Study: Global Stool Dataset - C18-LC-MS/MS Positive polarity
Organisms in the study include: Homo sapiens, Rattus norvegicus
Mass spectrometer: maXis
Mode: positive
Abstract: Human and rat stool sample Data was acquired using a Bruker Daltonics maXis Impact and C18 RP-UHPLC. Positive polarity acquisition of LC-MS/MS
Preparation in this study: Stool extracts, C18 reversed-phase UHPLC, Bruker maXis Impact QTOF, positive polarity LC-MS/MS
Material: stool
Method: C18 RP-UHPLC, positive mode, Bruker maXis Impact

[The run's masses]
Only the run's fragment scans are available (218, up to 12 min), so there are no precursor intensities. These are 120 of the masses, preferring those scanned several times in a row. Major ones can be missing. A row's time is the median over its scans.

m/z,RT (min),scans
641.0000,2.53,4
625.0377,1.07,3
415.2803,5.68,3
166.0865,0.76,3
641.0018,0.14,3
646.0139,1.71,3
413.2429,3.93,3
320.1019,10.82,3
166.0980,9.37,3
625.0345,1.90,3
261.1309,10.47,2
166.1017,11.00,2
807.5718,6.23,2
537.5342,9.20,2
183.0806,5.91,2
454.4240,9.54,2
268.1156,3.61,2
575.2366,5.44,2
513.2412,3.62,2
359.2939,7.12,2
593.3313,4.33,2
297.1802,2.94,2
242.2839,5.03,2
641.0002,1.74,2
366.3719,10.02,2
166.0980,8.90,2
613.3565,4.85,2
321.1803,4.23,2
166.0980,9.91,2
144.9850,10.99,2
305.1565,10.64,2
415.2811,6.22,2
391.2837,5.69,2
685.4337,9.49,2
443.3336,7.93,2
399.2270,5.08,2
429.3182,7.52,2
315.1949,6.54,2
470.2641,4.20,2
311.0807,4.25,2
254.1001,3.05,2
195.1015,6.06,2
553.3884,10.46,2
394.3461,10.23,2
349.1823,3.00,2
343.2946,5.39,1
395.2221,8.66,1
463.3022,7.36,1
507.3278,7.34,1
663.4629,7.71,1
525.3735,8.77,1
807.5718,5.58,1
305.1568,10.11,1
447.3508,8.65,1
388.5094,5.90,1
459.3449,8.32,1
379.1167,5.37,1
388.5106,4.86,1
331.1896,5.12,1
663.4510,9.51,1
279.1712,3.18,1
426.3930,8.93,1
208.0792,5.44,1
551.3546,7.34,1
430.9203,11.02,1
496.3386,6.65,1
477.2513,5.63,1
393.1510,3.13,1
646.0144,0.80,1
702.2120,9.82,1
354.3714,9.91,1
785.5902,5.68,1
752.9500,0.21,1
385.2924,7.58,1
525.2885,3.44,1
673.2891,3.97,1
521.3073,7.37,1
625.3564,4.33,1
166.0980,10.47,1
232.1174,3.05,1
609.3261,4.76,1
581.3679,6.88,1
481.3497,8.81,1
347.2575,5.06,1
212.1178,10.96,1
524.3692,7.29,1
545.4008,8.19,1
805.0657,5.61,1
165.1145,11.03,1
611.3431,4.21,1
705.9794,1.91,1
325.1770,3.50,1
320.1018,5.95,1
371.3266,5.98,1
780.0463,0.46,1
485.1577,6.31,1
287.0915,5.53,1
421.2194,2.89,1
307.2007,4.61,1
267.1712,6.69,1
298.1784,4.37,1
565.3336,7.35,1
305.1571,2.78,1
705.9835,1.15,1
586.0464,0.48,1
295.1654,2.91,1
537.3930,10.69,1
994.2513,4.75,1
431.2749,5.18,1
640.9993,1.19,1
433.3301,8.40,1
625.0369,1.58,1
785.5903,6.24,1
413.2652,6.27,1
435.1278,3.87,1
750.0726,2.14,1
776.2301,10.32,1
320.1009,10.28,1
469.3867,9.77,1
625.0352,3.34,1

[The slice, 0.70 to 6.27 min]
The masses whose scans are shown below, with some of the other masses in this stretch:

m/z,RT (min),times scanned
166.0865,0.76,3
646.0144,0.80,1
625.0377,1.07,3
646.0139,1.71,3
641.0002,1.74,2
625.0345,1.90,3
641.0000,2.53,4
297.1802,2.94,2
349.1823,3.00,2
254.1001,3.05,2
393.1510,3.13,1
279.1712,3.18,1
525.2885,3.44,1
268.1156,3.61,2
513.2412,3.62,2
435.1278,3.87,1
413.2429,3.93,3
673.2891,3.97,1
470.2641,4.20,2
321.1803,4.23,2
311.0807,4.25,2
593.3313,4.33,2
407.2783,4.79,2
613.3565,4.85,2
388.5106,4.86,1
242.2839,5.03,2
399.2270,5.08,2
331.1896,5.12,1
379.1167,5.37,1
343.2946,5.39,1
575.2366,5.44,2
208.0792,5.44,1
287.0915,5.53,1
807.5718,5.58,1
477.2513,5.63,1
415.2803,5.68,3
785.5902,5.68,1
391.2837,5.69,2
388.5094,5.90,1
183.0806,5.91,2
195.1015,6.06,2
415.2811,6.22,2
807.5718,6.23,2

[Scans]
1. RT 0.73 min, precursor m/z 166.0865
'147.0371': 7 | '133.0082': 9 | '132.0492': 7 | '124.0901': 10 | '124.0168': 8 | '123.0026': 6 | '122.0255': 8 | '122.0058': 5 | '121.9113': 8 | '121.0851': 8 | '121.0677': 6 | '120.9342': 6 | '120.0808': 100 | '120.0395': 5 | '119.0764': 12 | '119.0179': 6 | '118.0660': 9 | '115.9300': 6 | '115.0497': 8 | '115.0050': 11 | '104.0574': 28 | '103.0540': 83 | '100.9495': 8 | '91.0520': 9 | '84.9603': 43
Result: C9H12NO2+; most likely C9H11NO2 as [M+H]+. No structure assigned.
Structure candidates for C9H11NO2 [M+H]+, most likely first: Phenylalanine, NC(Cc1ccccc1)C(=O)O: 0.28; Atrolactamide, CC(O)(C(N)=O)c1ccccc1: 0.04; something else: 0.68
Fragment ions: 103.0540 C8H7+ (CH5NO2 lost); 118.0660 C8H8N+ (CH4O2 lost); 120.0808 C8H10N+ (CH2O2 lost)

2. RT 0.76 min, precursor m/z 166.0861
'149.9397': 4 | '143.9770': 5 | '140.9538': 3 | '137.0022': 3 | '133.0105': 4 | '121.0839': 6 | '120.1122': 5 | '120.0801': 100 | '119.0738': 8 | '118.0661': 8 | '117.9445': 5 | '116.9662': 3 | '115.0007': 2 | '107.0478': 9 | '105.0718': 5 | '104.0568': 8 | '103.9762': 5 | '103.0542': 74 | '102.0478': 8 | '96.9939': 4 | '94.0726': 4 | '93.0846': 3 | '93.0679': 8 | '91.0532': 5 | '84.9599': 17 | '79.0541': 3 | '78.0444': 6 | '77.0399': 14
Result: [M+H]+ of C9H11NO2, probably Phenylalanine, NC(Cc1ccccc1)C(=O)O.
Structure candidates for C9H11NO2 [M+H]+, most likely first: Phenylalanine, NC(Cc1ccccc1)C(=O)O: 0.88; something else: 0.12
Fragment ions: 77.0399 C6H5+ phenyl; 91.0532 C7H7+ benzyl/tropylium; 103.0542 C8H7+ (CH5NO2 lost); 107.0478 C7H7O+ (C2H5NO lost); 118.0661 C8H8N+ (CH4O2 lost); 120.0801 C8H10N+ phenylalanine immonium

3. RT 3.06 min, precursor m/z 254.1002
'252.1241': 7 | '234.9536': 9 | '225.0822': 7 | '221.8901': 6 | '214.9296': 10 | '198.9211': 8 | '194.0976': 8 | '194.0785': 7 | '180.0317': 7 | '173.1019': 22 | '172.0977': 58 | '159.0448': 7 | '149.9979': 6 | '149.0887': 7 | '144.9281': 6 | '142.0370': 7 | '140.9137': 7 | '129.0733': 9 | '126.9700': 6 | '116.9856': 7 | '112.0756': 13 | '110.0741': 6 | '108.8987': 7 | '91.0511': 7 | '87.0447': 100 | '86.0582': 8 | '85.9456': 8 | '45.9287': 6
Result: Best ion formula, uncertain: C10H17NNaO5+.
Structure candidates for C10H17NO5 [M+Na]+, most likely first: 2-[acetyl(2-acetyloxyethyl)amino]ethyl acetate, CC(=O)OCCN(CCOC(C)=O)C(C)=O: 0.40; something else: 0.60
Fragment ions: 87.0447 C4H7O2+; 112.0756 C6H10NO+; 159.0448 C10H7O2+; 172.0977 C8H14NO3+ (C2H3NaO2 lost); 194.0785 C8H13NNaO3+ (C2H4O2 lost)

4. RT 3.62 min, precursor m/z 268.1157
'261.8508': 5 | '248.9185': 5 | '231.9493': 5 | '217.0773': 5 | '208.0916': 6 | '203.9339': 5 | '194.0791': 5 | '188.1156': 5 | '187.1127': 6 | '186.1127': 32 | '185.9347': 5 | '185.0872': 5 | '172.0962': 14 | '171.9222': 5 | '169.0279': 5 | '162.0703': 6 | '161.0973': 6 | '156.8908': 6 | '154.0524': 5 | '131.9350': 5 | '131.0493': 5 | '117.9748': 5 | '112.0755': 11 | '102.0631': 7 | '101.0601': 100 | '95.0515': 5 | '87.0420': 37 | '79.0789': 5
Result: Best ion formula, uncertain: C11H19NNaO5+. Another ion of the same compound would help confirm this.
Fragment ions: 101.0601 C5H9O2+; 112.0755 C6H10NO+; 131.0493 C9H7O+; 172.0962 C8H14NO3+ (C3H5NaO2 lost); 186.1127 C9H16NO3+ (C2H3NaO2 lost); 194.0791 C8H13NNaO3+ (C3H6O2 lost)

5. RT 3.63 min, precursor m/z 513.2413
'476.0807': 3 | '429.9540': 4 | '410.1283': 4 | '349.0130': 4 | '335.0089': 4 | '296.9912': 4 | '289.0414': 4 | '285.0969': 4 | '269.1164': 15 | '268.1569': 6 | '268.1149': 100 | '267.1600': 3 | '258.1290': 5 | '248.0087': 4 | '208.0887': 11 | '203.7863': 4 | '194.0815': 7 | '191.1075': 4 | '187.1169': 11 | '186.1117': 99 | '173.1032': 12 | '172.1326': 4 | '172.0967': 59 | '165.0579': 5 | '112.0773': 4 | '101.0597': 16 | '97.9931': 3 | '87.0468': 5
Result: Best ion formula, uncertain: C22H38N2NaO10+.
Fragment ions: 101.0597 C5H9O2+; 172.0967 C8H14NO3+; 186.1117 C9H16NO3+; 194.0815 C10H12NO3+; 268.1149 C11H19NNaO5+

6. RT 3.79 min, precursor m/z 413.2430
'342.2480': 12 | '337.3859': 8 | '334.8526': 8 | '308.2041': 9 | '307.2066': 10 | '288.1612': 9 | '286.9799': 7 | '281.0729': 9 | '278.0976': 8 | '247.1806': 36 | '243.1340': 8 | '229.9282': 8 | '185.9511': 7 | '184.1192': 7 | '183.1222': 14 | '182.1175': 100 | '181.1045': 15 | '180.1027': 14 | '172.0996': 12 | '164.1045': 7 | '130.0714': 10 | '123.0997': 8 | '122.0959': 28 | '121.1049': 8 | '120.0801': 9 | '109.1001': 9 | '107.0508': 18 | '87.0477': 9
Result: Best ion formula, uncertain: C24H33N2O4+.
Fragment ions: 109.1001 C8H13+; 120.0801 C8H10N+; 122.0959 C8H12N+; 180.1027 C10H14NO2+; 182.1175 C10H16NO2+; 243.1340 C11H19N2O4+; 247.1806 C15H23N2O+; 288.1612 C17H22NO3+; 307.2066 C22H27O+

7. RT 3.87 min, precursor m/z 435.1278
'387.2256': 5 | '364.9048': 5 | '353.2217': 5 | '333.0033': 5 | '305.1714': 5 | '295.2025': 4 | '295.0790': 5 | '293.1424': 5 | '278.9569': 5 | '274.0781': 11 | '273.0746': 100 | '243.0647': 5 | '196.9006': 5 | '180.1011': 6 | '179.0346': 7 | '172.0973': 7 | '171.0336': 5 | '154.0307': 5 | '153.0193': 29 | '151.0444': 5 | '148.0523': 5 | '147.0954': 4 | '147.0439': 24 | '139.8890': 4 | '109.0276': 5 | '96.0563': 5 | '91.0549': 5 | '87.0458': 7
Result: [M+H]+ of C21H22O10; a weak lead is naringenin-7-O-glucoside, O=C1CC(c2ccc(O)cc2)Oc2cc(OC3OC(CO)C(O)C(O)C3O)cc(O)c21 or something close to it. Class: Flavonoids.
Structure candidates for C21H22O10 [M+H]+, most likely first: naringenin-7-O-glucoside, O=C1CC(c2ccc(O)cc2)Oc2cc(OC3OC(CO)C(O)C(O)C3O)cc(O)c21: 0.22; Isosalipurposide, O=C(C=Cc1ccc(O)cc1)c1c(O)cc(O)cc1OC1OC(CO)C(O)C(O)C1O: 0.08; Choerospondin, O=C1CC(c2ccc(OC3OC(CO)C(O)C(O)C3O)cc2)Oc2cc(O)cc(O)c21: 0.07; something else: 0.63
Fragment ions: 91.0549 C7H7+; 109.0276 C6H5O2+; 147.0439 C9H7O2+; 153.0193 C7H5O4+; 179.0346 C9H7O4+; 243.0647 C14H11O4+; 273.0746 C15H13O5+; 295.0790 C14H15O7+

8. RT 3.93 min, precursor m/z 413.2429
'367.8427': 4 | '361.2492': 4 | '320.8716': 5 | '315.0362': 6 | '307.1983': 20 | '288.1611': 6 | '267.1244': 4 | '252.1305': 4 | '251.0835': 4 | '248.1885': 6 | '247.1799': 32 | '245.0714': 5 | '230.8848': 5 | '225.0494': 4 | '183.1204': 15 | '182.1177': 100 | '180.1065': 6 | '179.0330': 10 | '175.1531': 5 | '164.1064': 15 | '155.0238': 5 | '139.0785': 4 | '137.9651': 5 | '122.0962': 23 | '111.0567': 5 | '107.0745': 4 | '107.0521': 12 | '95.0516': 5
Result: Best ion formula, uncertain: C24H33N2O4+.
Fragment ions: 122.0962 C8H12N+; 164.1064 C10H14NO+; 179.0330 C9H7O4+; 182.1177 C10H16NO2+; 247.1799 C15H23N2O+; 288.1611 C17H22NO3+

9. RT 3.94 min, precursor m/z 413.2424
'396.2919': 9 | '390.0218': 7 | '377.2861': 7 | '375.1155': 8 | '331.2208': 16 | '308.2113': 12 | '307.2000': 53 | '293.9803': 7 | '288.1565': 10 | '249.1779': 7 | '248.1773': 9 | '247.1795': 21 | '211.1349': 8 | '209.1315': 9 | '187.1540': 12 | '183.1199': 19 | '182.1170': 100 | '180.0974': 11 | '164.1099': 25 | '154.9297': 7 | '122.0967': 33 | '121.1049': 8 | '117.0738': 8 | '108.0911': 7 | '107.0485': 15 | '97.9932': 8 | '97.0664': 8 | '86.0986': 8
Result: Low-mass fragments fit 122.0967 C8H12N+. Formula: undetermined. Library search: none.

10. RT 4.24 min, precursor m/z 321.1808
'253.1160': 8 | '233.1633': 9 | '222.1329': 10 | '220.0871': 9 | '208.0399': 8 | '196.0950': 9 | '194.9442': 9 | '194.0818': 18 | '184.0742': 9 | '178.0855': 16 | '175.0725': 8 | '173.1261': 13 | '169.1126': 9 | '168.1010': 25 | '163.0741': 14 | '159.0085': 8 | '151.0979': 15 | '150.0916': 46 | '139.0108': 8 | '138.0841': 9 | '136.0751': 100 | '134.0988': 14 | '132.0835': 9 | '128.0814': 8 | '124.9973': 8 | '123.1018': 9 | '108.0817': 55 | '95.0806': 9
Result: Best ion formula, uncertain: C17H25N2O4+.
Fragment ions: 108.0817 C7H10N+; 124.9973 C4HN2O3+; 136.0751 C8H10NO+; 150.0916 C9H12NO+; 163.0741 C10H11O2+; 168.1010 C9H14NO2+; 175.0725 C6H11N2O4+; 178.0855 C10H12NO2+; 194.0818 C10H12NO3+; 233.1633 C14H21N2O+ (C3H4O3 lost)

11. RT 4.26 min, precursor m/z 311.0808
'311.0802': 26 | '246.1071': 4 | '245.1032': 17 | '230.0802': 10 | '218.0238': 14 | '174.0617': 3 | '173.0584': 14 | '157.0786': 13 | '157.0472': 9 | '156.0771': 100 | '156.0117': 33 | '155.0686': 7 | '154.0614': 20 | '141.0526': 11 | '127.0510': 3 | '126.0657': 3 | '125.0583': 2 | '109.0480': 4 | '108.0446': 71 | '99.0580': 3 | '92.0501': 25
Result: [M+H]+ of C12H14N4O4S, probably Sulfadimethoxine, COc1cc(NS(=O)(=O)c2ccc(N)cc2)nc(OC)n1. Class: Benzene and substituted derivatives.
Structure candidates for C12H14N4O4S [M+H]+, most likely first: Sulfadimethoxine, COc1cc(NS(=O)(=O)c2ccc(N)cc2)nc(OC)n1: 0.77; sulphamoprine, COc1cc(OC)nc(NS(=O)(=O)c2ccc(N)cc2)n1: 0.09; Sulfadoxine, COc1ncnc(NS(=O)(=O)c2ccc(N)cc2)c1OC: 0.05; something else: 0.09
Fragment ions: 92.0501 C6H6N+ (*c1ccc(N)cc1); 108.0446 C6H6NO+; 154.0614 C6H8N3O2+ (*Nc1cc(OC)nc(OC)n1); 156.0117 C6H6NO2S+ (*S(=O)(=O)c1ccc(N)cc1); 156.0771 C6H10N3O2+ (*Nc1cc(OC)nc(OC)n1); 218.0238 C6H8N3O4S+ (*S(=O)(=O)Nc1cc(OC)nc(OC)n1); 245.1032 C12H13N4O2+ (H2O2S lost); 311.0802 C12H15N4O4S+ precursor

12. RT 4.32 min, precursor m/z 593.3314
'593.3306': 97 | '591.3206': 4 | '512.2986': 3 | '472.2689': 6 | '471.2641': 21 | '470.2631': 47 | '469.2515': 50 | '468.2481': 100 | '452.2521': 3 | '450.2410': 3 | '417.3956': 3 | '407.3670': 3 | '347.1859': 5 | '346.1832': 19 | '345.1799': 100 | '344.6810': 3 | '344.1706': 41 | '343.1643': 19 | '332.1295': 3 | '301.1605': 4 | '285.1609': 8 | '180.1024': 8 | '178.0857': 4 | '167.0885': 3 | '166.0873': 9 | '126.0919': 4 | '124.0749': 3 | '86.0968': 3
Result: Tentatively Urobilinogen, CCC1=C(C)C(Cc2[nH]c(Cc3[nH]c(CC4NC(=O)C(C)=C4CC)c(C)c3CCC(=O)O)c(CCC(=O)O)c2C)NC1=O (C33H44N4O6, [M+H]+). Class: Tetrapyrroles and derivatives.
Structure candidates for C33H44N4O6 [M+H]+, most likely first: Urobilinogen, CCC1=C(C)C(Cc2[nH]c(Cc3[nH]c(CC4NC(=O)C(C)=C4CC)c(C)c3CCC(=O)O)c(CCC(=O)O)c2C)NC1=O: 0.58; CCC=C(C)C(Cc1[nH]c(C=C2N=C(CC3NC(=O)C(C)=C3CC)C(C)=C2CCC(=O)O)c(CCC(=O)O)c1C)NC=O: 0.04; CCC1=C(C)C(Cc2[nH]c(Cc3[nH]c(CC4NC(=O)C(CC)=C4C)c(C)c3CCC(=O)O)c(CCC(=O)O)c2C)NC1=O: 0.04; something else: 0.34
Fragment ions: 166.0873 C9H12NO2+; 180.1024 C10H14NO2+; 285.1609 C17H21N2O2+; 343.1643 C19H23N2O4+; 345.1799 C19H25N2O4+; 468.2481 C26H34N3O5+; 469.2515 C30H33N2O3+; 470.2631 C26H36N3O5+; 593.3306 C33H45N4O6+ precursor

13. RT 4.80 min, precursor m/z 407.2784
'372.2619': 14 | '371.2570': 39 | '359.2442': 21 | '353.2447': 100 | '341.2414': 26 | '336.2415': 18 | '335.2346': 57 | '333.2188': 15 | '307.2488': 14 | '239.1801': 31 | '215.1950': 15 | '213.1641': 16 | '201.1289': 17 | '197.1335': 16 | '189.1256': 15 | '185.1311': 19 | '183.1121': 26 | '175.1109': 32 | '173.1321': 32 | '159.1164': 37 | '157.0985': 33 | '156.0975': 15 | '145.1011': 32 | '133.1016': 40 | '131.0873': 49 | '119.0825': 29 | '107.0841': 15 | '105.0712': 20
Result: Ion formula C24H39O5+; adduct and structure open.

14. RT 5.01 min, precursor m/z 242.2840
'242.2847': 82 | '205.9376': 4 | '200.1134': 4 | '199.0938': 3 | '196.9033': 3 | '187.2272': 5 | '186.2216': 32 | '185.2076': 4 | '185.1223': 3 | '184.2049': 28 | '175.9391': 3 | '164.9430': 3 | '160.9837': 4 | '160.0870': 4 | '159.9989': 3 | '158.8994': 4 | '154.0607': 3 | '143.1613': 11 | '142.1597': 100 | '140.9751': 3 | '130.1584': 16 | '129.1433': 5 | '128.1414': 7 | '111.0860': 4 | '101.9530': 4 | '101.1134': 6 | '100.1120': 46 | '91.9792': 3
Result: Ion formula C16H36N+; adduct and structure open. Class: Organonitrogen compounds. A better scan would help confirm this.
Fragment ions: 100.1120 C6H14N+; 130.1584 C8H20N+; 142.1597 C9H20N+; 184.2049 C12H26N+ (C4H10 lost); 186.2216 C12H28N+ (C4H8 lost); 242.2847 C16H36N+ precursor

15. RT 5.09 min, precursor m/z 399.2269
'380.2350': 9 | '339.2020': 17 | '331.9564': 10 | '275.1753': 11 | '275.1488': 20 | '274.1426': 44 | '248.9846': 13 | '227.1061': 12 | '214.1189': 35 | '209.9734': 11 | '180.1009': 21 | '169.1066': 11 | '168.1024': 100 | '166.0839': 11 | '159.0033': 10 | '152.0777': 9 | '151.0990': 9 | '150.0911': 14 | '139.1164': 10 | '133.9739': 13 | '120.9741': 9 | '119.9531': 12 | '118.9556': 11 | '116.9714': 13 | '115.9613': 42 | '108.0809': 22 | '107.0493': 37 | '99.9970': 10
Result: C23H31N2O4+; most likely C23H30N2O4 as [M+H]+. No structure assigned. A better scan would help confirm this.
Fragment ions: 107.0493 C7H7O+; 108.0809 C7H10N+; 150.0911 C9H12NO+; 168.1024 C9H14NO2+; 180.1009 C10H14NO2+; 227.1061 C15H15O2+; 274.1426 C16H20NO3+; 275.1753 C16H23N2O2+

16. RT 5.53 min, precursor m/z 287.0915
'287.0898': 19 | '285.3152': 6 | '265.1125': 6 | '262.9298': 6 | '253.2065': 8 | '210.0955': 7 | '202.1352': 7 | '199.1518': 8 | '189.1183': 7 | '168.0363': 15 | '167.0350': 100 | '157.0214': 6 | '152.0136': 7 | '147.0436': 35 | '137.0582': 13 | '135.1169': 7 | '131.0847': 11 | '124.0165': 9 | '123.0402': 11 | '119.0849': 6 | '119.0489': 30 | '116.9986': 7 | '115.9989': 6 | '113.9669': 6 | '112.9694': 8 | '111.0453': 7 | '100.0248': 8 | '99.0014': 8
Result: C16H15O5+; most likely C16H14O5 as [M+H]+. No structure assigned.
Structure candidates for C16H14O5 [M+H]+, most likely first: Sakuranetin, COc1cc(O)c2c(c1)OC(c1ccc(O)cc1)CC2=O: 0.10; COc1cc(O)c2c(c1)OC(c1cccc(O)c1)CC2=O (in silico): 0.03; something else: 0.87
Fragment ions: 111.0453 C6H7O2+; 119.0489 C8H7O+; 119.0849 C9H11+; 131.0847 C10H11+; 147.0436 C9H7O2+; 167.0350 C8H7O4+; 287.0898 C16H15O5+ precursor

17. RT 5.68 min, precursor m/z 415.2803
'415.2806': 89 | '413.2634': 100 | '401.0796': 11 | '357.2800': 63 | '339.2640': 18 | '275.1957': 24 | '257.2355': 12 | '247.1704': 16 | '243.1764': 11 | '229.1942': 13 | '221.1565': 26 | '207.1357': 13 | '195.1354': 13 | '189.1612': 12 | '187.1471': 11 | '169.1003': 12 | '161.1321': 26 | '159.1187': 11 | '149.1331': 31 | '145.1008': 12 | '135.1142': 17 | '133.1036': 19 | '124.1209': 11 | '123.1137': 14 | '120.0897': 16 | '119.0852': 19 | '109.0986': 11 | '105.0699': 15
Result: Ion formula C24H40NaO4+; adduct and structure open.
Fragment ions: 105.0699 C8H9+; 119.0852 C9H11+; 145.1008 C11H13+; 149.1331 C11H17+; 161.1321 C12H17+; 169.1003 C13H13+; 195.1354 C10H20NaO2+; 207.1357 C11H20NaO2+; 247.1704 C16H23O2+; 339.2640 C22H36NaO+ (C2H4O3 lost); 357.2800 C24H37O2+; 415.2806 C24H40NaO4+ precursor

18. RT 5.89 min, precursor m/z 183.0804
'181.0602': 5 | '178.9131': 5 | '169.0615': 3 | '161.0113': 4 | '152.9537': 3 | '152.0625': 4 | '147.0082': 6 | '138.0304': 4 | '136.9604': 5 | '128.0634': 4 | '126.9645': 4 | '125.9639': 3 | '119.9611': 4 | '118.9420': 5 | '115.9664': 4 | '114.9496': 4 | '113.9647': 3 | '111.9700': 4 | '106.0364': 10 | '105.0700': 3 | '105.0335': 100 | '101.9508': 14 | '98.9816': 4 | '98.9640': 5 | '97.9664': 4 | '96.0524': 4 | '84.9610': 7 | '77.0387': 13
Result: Tentatively Benzophenone, O=C(c1ccccc1)c1ccccc1 (C13H10O, [M+H]+).
Structure candidates for C13H10O [M+H]+, most likely first: Benzophenone, O=C(c1ccccc1)c1ccccc1: 0.58; Carlina oxide, C(#Cc1ccco1)Cc1ccccc1: 0.03; something else: 0.39
Fragment ions: 77.0387 C6H5+; 105.0335 C7H5O+ (C6H6 lost)

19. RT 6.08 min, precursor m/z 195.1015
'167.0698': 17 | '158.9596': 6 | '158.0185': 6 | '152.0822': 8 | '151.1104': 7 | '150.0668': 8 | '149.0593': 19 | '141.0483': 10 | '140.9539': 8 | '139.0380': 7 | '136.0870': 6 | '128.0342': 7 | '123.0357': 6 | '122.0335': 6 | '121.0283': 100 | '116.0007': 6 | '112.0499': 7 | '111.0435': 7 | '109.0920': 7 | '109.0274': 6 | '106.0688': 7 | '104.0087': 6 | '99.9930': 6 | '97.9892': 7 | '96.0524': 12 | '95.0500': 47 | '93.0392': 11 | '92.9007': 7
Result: C11H15O3+; most likely C11H14O3 as [M+H]+. No structure assigned.
Structure candidates for C11H14O3 [M+H]+, most likely first: Butyl paraben, CCCCOC(=O)c1ccc(O)cc1: 0.28; Isobutyl 4-hydroxybenzoate, CC(C)COC(=O)c1ccc(O)cc1: 0.06; Butyl salicylate, CCCCOC(=O)c1ccccc1O: 0.05; something else: 0.61
Fragment ions: 95.0500 C6H7O+; 109.0274 C6H5O2+ (C5H10O lost); 111.0435 C6H7O2+ (C5H8O lost); 121.0283 C7H5O2+ (C4H10O lost); 139.0380 C7H7O3+ (C4H8 lost); 149.0593 C9H9O2+ (C2H6O lost); 151.1104 C10H15O+ (CO2 lost); 167.0698 C9H11O3+ (C2H4 lost)

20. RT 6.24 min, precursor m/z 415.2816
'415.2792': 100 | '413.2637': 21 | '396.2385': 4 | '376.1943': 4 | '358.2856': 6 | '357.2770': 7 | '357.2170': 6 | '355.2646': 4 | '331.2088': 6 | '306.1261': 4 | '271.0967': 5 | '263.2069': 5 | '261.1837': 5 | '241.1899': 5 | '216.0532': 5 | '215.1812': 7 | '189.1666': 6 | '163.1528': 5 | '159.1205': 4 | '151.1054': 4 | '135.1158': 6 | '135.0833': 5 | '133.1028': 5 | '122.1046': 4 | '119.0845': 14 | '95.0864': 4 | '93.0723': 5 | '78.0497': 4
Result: Best ion formula, uncertain: C24H40NaO4+.

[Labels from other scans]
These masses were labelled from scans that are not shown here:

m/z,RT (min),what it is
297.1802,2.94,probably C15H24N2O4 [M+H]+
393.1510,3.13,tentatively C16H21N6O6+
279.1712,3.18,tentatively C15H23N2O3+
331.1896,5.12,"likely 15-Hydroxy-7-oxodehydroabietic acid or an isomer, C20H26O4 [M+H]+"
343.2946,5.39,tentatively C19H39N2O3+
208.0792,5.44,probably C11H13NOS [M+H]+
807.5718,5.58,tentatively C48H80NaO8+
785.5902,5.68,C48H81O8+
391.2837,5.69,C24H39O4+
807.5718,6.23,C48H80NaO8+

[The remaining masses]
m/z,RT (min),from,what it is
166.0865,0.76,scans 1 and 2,"likely Phenylalanine, C9H11NO2 [M+H]+"
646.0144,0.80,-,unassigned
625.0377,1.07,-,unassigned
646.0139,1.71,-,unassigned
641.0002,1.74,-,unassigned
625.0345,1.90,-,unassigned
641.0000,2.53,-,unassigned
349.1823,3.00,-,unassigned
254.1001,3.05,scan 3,tentatively C10H17NNaO5+
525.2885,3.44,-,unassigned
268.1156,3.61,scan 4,tentatively C11H19NNaO5+
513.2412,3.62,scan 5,tentatively C22H38N2NaO10+
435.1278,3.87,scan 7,"tentatively naringenin-7-O-glucoside or an isomer, C21H22O10 [M+H]+"
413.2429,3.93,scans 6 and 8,tentatively C24H33N2O4+
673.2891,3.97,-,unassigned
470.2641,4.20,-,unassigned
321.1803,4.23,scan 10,tentatively C17H25N2O4+
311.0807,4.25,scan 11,"likely Sulfadimethoxine, C12H14N4O4S [M+H]+, often an added standard"
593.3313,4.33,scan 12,"tentatively Urobilinogen, C33H44N4O6 [M+H]+"
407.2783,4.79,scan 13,probably C24H39O5+
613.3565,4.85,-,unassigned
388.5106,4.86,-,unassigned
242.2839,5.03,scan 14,probably C16H36N+
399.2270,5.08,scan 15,probably C23H30N2O4 [M+H]+
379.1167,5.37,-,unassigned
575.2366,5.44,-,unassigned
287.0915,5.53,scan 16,probably C16H14O5 [M+H]+
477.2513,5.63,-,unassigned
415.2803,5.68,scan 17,C24H40NaO4+
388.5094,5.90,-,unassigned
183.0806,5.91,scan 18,"tentatively Benzophenone, C13H10O [M+H]+, usually a lab contaminant"
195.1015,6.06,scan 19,probably C11H14O3 [M+H]+
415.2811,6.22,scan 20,tentatively C24H40NaO4+